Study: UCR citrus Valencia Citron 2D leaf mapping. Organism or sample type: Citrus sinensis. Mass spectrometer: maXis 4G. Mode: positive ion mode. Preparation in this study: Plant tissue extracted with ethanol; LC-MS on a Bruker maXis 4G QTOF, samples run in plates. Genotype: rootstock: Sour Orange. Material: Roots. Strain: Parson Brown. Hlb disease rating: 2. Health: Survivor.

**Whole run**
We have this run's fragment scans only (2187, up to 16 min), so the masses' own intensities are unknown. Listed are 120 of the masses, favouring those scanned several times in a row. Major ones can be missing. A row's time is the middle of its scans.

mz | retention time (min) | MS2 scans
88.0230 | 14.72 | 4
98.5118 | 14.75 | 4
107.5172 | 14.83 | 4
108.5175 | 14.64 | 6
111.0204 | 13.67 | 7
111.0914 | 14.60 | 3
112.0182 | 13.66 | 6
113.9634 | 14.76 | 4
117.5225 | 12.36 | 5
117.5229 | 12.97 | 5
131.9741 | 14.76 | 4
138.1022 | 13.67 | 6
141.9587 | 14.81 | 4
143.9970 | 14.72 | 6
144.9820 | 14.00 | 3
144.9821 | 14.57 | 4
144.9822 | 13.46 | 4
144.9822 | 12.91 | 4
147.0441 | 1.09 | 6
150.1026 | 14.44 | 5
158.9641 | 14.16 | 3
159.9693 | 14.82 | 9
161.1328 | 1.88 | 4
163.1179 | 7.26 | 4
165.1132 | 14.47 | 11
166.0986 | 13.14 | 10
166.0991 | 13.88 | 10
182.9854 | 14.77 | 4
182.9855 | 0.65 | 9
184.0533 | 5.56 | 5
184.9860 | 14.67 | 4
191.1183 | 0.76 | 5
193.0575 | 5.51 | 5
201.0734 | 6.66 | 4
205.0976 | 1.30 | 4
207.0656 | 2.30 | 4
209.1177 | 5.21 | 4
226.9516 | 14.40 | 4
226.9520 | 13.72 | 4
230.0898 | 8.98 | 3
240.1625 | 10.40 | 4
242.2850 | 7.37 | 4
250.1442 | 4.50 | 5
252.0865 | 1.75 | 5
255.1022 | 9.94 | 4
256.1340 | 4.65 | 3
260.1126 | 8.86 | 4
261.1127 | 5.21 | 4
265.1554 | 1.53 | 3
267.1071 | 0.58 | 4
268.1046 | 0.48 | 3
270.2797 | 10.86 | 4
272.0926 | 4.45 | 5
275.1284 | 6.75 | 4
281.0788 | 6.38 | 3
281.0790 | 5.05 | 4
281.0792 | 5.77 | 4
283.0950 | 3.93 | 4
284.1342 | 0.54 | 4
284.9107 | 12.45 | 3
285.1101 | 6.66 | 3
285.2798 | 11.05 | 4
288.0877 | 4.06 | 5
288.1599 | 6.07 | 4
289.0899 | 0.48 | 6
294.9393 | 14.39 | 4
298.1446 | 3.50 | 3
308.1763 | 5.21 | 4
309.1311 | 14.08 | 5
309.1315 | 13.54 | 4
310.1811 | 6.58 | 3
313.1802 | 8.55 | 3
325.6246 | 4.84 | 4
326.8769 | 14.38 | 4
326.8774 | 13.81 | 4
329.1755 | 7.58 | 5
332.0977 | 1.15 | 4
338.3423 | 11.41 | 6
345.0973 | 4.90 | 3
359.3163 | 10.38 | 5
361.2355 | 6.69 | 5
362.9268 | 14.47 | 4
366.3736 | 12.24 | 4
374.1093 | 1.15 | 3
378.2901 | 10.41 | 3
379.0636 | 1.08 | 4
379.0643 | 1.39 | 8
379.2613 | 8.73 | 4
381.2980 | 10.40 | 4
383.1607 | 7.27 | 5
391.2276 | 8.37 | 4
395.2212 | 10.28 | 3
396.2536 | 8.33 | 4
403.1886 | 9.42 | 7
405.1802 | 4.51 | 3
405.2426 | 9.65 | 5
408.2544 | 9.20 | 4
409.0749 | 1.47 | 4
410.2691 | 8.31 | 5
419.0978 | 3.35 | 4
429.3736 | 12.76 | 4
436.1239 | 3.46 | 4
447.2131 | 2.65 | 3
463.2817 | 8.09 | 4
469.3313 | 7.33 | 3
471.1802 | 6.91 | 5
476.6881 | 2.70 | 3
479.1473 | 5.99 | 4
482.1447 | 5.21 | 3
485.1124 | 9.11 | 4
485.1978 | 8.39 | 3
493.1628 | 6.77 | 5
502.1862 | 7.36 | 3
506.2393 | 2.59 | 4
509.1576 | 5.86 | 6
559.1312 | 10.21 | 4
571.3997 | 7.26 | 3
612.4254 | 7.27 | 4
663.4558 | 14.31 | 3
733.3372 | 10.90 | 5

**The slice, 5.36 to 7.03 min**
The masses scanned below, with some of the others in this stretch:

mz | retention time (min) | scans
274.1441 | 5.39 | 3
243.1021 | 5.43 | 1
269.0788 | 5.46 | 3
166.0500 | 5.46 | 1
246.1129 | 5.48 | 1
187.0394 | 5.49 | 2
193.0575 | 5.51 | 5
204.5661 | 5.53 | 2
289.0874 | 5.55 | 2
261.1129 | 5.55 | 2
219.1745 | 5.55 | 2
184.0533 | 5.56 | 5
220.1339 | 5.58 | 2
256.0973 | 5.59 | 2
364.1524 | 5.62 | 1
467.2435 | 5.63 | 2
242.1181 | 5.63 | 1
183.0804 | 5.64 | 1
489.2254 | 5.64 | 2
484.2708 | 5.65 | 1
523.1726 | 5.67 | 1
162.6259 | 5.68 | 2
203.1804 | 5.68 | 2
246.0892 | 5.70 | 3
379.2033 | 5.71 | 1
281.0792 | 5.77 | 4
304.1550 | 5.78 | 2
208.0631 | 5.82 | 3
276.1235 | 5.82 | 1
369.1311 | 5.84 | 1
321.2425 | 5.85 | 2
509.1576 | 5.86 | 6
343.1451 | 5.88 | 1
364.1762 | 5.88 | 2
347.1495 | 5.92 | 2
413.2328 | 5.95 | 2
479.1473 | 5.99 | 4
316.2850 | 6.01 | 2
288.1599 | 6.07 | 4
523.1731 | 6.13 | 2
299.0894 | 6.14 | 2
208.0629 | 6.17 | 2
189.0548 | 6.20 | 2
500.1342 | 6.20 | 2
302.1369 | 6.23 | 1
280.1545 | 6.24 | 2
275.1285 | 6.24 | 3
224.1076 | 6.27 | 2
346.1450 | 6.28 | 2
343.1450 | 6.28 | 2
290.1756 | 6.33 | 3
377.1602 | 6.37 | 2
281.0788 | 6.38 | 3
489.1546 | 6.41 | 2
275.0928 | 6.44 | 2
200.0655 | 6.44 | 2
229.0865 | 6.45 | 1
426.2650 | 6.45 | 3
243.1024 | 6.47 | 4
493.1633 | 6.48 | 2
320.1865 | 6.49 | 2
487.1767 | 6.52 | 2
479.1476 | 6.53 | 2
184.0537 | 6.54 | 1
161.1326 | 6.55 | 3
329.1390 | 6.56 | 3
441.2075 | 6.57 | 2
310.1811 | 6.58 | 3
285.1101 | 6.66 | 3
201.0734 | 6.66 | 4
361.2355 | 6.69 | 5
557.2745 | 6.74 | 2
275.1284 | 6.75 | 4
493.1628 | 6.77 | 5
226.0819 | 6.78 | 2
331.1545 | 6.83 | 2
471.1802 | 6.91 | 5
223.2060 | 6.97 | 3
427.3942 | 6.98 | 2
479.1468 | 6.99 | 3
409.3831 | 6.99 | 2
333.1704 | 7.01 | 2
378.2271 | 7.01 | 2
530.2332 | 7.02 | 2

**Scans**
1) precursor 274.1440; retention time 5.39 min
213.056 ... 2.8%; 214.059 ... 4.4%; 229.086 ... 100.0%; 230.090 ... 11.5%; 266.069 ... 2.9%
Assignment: Composition C16H20NO3+; not identified further. This scan alone may not settle the call. Estimated probability 0.97.
Peak formulas, by exact mass:
229.086: C14H13O3+ loss of C2H7N

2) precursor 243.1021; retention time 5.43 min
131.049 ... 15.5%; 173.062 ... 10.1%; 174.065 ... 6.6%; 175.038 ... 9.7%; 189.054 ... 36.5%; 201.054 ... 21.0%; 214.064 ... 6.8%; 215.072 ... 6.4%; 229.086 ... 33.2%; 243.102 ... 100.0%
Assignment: Composition C15H15O3+; not identified further. This scan alone may not settle the call.

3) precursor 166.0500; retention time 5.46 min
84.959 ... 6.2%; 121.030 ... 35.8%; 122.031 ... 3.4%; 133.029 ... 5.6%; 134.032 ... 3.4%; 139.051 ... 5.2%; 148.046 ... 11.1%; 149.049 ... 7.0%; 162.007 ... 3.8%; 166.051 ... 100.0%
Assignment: Tentative composition C8H8NO3+. This scan alone may not settle the call.

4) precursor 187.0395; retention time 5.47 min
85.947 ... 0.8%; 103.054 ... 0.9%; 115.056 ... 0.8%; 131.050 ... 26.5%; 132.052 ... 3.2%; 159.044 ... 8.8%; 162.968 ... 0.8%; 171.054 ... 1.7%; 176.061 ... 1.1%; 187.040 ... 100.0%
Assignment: Likely formula C11H6O3 ([M+H]+, ion C11H7O3+). Estimated probability 0.94. Likely class: Coumarins and derivatives.
Peak formulas, by exact mass:
187.040: precursor
159.044: C10H7O2+ loss of CO
131.050: C9H7O+ loss of C2O2

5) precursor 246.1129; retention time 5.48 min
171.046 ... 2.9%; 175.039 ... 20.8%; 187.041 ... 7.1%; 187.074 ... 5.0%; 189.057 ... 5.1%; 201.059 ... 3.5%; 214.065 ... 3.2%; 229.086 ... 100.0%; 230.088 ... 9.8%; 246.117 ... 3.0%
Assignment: Composition C14H16NO3+; not identified further. This ion alone may not settle the call. Estimated probability 0.97.
Peak formulas, by exact mass:
229.086: C14H13O3+ loss of NH3
175.039: C10H7O3+ loss of C4H9N

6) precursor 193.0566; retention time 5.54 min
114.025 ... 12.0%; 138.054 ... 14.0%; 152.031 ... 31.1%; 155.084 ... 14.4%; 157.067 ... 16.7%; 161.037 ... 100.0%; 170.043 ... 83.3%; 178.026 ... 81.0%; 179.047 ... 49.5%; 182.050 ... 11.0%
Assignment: Reads as calcium adduct ion (CaC6H17O2S+). Estimated probability 0.59.

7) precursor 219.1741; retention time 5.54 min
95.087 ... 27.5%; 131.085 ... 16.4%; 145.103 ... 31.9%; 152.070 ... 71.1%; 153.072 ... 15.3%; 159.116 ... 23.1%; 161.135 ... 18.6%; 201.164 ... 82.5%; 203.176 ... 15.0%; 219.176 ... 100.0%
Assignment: Composition C15H23O+; not identified further.

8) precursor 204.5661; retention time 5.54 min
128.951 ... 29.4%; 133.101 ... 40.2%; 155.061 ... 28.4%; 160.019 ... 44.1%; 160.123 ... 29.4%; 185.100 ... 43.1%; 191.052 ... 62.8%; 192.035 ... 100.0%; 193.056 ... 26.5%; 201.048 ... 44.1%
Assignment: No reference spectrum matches. No confident formula.

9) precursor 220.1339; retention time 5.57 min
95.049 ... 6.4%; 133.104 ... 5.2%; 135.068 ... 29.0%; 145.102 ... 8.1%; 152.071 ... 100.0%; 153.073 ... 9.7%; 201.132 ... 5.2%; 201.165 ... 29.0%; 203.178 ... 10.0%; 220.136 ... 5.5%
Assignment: Tentative composition C13H18NO2+. This scan alone may not settle the call. Estimated probability 0.82.
Peak formulas, by exact mass:
152.071: C8H10NO2+ loss of C5H8
145.102: C11H13+ loss of C2H5NO2
135.068: C8H9NO+•
95.049: C6H7O+

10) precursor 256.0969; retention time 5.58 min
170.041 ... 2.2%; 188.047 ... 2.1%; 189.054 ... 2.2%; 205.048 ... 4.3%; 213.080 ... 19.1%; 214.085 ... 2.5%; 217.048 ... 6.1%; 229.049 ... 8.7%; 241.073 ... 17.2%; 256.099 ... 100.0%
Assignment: Tentative composition C15H14NO3+. This scan alone may not settle the call.

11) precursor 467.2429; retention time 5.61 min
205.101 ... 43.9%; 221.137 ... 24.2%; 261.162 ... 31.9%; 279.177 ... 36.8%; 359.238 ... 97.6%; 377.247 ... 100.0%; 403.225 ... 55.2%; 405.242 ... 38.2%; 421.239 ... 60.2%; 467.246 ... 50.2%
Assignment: Tentative composition C28H35O6+. Estimated probability 0.55.
Peak formulas, by exact mass:
467.246: precursor
421.239: C27H33O4+ loss of CH2O2
405.242: C27H33O3+ loss of CH2O3
377.247: C26H33O2+ loss of C2H2O4
359.238: C26H31O+
205.101: C16H13+

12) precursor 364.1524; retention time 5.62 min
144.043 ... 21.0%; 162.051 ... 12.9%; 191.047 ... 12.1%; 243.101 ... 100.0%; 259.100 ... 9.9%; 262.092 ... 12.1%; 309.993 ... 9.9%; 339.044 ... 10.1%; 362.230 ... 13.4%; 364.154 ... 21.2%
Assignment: Tentative composition C20H23NNaO4+.

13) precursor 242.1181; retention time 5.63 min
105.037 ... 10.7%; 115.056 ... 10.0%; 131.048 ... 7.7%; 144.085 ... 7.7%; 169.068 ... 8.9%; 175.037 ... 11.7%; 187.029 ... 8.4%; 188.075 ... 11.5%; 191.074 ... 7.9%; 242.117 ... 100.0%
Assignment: Tentative composition C15H16NO2+.

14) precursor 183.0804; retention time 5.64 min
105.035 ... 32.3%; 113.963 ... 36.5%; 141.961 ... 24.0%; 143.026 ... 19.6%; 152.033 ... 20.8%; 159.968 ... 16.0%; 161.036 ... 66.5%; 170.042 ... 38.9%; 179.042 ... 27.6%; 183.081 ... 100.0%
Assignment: Tentative composition C13H11O+. This scan alone may not settle the call. Some main peaks are unassigned, so the spectrum may be mixed.

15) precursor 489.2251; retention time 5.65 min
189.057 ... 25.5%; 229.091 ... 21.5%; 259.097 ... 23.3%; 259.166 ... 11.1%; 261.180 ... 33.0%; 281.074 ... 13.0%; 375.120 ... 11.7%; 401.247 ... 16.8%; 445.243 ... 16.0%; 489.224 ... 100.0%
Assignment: Composition C28H34NaO6+; not identified further. This scan alone may not settle the call.

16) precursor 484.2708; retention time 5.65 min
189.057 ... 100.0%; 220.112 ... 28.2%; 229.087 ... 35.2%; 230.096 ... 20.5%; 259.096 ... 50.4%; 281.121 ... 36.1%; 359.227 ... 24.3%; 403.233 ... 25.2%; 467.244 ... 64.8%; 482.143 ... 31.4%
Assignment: Tentative composition C28H38NO6+. This scan alone may not settle the call.

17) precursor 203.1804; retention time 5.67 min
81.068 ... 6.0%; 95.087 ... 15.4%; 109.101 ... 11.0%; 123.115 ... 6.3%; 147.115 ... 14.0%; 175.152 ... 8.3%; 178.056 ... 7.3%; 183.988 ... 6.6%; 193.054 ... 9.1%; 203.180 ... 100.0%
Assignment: Composition C15H23+; not identified further. This scan alone may not settle the call.

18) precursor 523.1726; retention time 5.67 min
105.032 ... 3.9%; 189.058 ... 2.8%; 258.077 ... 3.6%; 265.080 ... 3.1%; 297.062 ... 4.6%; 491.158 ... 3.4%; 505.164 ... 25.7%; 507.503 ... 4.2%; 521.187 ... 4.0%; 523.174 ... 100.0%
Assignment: Tentative composition C30H28NaO7+. This scan alone may not settle the call.

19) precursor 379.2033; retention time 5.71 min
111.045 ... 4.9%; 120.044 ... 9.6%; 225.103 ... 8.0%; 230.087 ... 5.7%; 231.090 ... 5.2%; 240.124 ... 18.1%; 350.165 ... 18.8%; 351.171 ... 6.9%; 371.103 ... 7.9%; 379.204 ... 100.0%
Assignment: Tentative composition C23H27N2O3+. This scan alone may not settle the call.

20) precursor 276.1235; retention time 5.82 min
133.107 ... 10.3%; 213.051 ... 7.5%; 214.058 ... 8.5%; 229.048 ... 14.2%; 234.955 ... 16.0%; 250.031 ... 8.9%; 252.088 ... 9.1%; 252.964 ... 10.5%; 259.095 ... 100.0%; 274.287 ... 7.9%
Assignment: Tentative composition C15H18NO4+.

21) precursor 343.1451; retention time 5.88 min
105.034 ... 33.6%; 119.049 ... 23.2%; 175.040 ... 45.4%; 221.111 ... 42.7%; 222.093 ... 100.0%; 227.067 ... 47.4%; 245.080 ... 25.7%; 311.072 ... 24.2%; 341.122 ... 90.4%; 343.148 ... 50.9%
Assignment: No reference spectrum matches. No confident formula.

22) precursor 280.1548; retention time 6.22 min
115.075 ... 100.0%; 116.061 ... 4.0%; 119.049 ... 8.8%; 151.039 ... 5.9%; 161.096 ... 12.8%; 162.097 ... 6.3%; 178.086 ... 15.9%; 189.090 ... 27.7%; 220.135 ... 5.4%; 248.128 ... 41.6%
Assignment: Composition C15H22NO4+; not identified further. Estimated probability 1.00.
Peak formulas, by exact mass:
248.128: C14H18NO3+ loss of CH4O
189.090: C12H13O2+ loss of C3H9NO2
178.086: C10H12NO2+
161.096: C11H13O+
151.039: C8H7O3+
119.049: C8H7O+
115.075: C6H11O2+

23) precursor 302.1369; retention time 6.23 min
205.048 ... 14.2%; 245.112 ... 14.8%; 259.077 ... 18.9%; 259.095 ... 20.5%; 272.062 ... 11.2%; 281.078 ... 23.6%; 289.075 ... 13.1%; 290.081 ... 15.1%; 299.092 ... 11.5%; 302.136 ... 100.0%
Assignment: Composition C15H21NNaO4+; not identified further. This ion alone may not settle the call.

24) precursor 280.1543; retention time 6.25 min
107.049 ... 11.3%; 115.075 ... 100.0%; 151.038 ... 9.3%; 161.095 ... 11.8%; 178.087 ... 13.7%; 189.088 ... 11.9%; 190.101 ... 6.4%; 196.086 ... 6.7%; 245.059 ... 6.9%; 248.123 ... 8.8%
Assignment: Composition C15H22NO4+; not identified further. Estimated probability 0.90.
Peak formulas, by exact mass:
178.087: C10H12NO2+
115.075: C6H11O2+
107.049: C7H7O+

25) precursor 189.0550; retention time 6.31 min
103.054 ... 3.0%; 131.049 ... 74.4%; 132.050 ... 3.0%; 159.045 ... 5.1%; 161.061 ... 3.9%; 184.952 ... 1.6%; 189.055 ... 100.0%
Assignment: Composition C11H9O3+; not identified further. Estimated probability 1.00.
Candidates for C11H10O4 [M+H-H2O]+, with the chance of each:
8-(hydroxymethyl)-7-methoxy-2H-chromen-2-one, COc1ccc2ccc(=O)oc2c1CO 0.11
other 0.89
Peak formulas, by exact mass:
189.055: precursor
161.061: C10H9O2+ loss of CO
159.045: C10H7O2+ loss of CH2O
131.049: C9H7O+ loss of C2H2O2
103.054: C8H7+ loss of C3H2O3

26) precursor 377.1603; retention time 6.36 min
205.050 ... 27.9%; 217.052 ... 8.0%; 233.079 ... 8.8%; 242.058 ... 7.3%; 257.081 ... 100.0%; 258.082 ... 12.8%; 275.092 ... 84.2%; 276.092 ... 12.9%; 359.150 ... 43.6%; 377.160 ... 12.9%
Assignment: Likely formula C20H24O7 ([M+H]+, ion C20H25O7+). Estimated probability 0.97. Likely class: Coumarins and derivatives.
Peak formulas, by exact mass:
377.160: precursor
359.150: C20H23O6+ loss of H2O
275.092: C15H15O5+
257.081: C15H13O4+
205.050: C11H9O4+

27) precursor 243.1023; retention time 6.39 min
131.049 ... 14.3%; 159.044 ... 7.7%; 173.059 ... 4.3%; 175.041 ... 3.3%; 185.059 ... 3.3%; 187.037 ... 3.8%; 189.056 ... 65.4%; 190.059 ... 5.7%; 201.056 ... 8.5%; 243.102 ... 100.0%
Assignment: Composition C15H15O3+; not identified further. Estimated probability 1.00. Likely class: Coumarins and derivatives.
Peak formulas, by exact mass:
243.102: precursor
201.056: C12H9O3+ loss of C3H6
189.056: C11H9O3+ loss of C4H6
185.059: C12H9O2+ loss of C3H6O
159.044: C10H7O2+ loss of C5H8O
131.049: C9H7O+

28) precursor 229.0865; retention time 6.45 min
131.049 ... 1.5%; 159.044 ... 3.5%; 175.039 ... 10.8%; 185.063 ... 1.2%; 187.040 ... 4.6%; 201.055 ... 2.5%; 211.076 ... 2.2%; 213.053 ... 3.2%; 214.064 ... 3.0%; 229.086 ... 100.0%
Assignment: Likely formula C14H12O3 ([M+H]+, ion C14H13O3+). Estimated probability 0.97. Likely class: Coumarins and derivatives.
Candidates for C14H12O3 [M+H]+, with the chance of each:
Seselin, CC1(C)C=Cc2c(ccc3ccc(=O)oc23)O1 0.19
Xanthyletin, CC1(C)C=Cc2cc3ccc(=O)oc3cc2O1 0.11
other 0.70
Peak formulas, by exact mass:
229.086: precursor
211.076: C14H11O2+ loss of H2O
201.055: C12H9O3+ loss of C2H4
187.040: C11H7O3+ loss of C3H6
175.039: C10H7O3+ loss of C4H6
159.044: C10H7O2+ loss of C4H6O
131.049: C9H7O+ loss of C5H6O2

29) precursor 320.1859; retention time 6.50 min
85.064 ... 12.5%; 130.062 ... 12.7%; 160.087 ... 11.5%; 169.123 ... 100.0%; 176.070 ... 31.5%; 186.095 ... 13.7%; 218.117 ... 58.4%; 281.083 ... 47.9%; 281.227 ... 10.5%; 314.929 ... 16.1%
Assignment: Likely formula C18H25NO4 ([M+H]+, ion C18H26NO4+). Estimated probability 0.82.
Candidates for C18H25NO4 [M+H]+, with the chance of each:
Coronatine, CCC1C=C(C(=O)NC2(C(=O)O)CC2CC)C2CCC(=O)C2C1 0.15
other 0.85
Peak formulas, by exact mass:
218.117: C13H16NO2+
169.123: C10H17O2+
85.064: C5H9O+

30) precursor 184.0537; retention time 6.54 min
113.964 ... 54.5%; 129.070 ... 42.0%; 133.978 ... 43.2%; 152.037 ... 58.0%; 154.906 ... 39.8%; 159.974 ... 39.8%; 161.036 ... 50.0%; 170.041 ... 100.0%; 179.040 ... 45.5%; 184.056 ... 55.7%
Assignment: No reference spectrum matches. No confident formula.

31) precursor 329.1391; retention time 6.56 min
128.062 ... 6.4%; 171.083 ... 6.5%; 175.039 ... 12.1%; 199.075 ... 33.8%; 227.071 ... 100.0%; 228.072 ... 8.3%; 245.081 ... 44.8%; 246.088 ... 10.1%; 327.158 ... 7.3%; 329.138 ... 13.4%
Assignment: Composition C19H21O5+; not identified further. Estimated probability 1.00. Likely class: Coumarins and derivatives.
Peak formulas, by exact mass:
329.138: precursor
246.088: C14H14O4+•
245.081: C14H13O4+ loss of C5H8O
227.071: C14H11O3+
199.075: C13H11O2+
175.039: C10H7O3+

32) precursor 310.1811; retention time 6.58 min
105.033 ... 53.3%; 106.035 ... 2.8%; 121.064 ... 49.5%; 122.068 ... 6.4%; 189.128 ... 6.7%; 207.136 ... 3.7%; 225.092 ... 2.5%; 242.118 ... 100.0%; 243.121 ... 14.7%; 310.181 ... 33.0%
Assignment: Composition C20H24NO2+; not identified further. Estimated probability 1.00.
Peak formulas, by exact mass:
310.181: precursor
242.118: C15H16NO2+ loss of C5H8
189.128: C13H17O+
121.064: C8H9O+
105.033: C7H5O+

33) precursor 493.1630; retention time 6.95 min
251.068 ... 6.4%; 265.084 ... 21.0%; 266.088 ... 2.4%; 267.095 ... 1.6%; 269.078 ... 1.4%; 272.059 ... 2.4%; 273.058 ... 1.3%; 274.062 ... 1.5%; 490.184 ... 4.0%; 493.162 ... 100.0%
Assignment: Likely formula C29H26O6 ([M+Na]+, ion C29H26NaO6+). Estimated probability 0.77.
Peak formulas, by exact mass:
493.162: precursor
269.078: C14H14NaO4+
265.084: C15H14NaO3+
251.068: C14H12NaO3+

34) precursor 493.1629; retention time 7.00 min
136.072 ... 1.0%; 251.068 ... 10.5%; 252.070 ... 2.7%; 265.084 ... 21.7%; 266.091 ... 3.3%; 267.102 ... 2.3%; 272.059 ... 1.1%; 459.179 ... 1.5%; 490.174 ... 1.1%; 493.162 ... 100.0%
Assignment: Likely formula C29H26O6 ([M+Na]+, ion C29H26NaO6+). Estimated probability 0.79. Likely class: Coumarins and derivatives.
Peak formulas, by exact mass:
493.162: precursor
267.102: C17H15O3+
265.084: C15H14NaO3+
251.068: C14H12NaO3+

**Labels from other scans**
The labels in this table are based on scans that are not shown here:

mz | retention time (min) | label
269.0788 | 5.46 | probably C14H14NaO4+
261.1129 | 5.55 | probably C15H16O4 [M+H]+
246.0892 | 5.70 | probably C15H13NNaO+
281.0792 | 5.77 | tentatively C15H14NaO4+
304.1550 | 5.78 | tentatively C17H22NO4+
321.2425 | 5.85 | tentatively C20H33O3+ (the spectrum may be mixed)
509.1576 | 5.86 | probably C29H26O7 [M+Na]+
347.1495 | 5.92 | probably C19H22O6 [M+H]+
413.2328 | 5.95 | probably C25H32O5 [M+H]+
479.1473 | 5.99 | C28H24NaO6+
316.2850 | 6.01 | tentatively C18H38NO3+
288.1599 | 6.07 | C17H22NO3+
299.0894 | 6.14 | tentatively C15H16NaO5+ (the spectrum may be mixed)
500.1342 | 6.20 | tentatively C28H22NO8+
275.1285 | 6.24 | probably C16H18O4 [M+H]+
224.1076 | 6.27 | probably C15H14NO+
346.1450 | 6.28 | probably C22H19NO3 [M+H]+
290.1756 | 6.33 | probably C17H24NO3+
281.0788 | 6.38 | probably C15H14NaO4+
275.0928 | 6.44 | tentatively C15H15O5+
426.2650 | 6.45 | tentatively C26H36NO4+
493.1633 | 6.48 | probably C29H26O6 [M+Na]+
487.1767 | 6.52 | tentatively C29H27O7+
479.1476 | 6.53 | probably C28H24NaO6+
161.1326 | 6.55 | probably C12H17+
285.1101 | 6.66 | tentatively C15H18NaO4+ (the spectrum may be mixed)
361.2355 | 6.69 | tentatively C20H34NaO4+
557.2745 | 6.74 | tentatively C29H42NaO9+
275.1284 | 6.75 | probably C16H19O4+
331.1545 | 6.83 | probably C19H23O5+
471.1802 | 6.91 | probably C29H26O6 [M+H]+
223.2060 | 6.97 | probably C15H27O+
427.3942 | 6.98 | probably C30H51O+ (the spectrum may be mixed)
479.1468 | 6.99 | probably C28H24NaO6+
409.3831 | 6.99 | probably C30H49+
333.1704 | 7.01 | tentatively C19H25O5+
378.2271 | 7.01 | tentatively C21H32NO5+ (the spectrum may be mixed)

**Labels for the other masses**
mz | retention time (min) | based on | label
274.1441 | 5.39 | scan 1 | probably C16H20NO3+
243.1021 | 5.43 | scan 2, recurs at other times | probably C15H15O3+ (perhaps background, or a peak's tail)
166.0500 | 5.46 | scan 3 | tentatively C8H8NO3+
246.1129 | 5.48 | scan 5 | probably C14H16NO3+
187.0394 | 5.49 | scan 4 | probably C11H6O3 [M+H]+
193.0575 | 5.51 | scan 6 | probably a calcium adduct ion
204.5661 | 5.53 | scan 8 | no label
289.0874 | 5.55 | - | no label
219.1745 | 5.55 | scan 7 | probably C15H23O+
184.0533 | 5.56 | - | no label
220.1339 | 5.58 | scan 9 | tentatively C13H18NO2+
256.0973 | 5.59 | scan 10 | tentatively C15H14NO3+
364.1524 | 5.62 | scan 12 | tentatively C20H23NNaO4+
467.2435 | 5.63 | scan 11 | tentatively C28H35O6+
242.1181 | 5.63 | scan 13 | tentatively C15H16NO2+
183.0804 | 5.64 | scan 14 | tentatively C13H11O+ (the spectrum may be mixed)
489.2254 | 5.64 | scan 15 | probably C28H34NaO6+
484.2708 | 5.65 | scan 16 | tentatively C28H38NO6+
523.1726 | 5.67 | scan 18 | tentatively C30H28NaO7+
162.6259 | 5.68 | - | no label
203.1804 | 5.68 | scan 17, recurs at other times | probably C15H23+ (perhaps background, or a peak's tail)
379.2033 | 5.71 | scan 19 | tentatively C23H27N2O3+
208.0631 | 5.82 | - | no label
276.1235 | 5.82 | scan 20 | tentatively C15H18NO4+
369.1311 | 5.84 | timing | probably [M+Na]+ of the molecule that gives 347.1495 (C19H22O6)
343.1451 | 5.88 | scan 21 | no label
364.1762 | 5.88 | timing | probably [M+NH4]+ of the molecule that gives 347.1495 (C19H22O6)
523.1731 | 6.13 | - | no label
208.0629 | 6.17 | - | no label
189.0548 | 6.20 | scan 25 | C11H9O3+
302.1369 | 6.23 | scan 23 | probably C15H21NNaO4+
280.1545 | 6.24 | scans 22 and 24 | C15H22NO4+
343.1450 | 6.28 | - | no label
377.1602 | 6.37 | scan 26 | probably C20H24O7 [M+H]+
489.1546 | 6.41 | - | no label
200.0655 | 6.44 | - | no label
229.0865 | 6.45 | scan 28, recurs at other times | probably C14H12O3 [M+H]+ (perhaps background, or a peak's tail)
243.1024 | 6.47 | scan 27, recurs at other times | C15H15O3+ (perhaps background, or a peak's tail)
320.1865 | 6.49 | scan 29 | probably C18H25NO4 [M+H]+
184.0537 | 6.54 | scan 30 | no label
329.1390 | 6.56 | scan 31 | C19H21O5+
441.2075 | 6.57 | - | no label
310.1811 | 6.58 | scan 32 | C20H24NO2+
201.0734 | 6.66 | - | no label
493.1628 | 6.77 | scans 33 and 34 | probably C29H26O6 [M+Na]+
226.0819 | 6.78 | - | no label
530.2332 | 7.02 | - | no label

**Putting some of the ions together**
- At 5.92 min, 3 masses probably come from one molecule, C19H22O6: 347.1495 [M+H]+, 369.1311 [M+Na]+ and 364.1762 [M+NH4]+.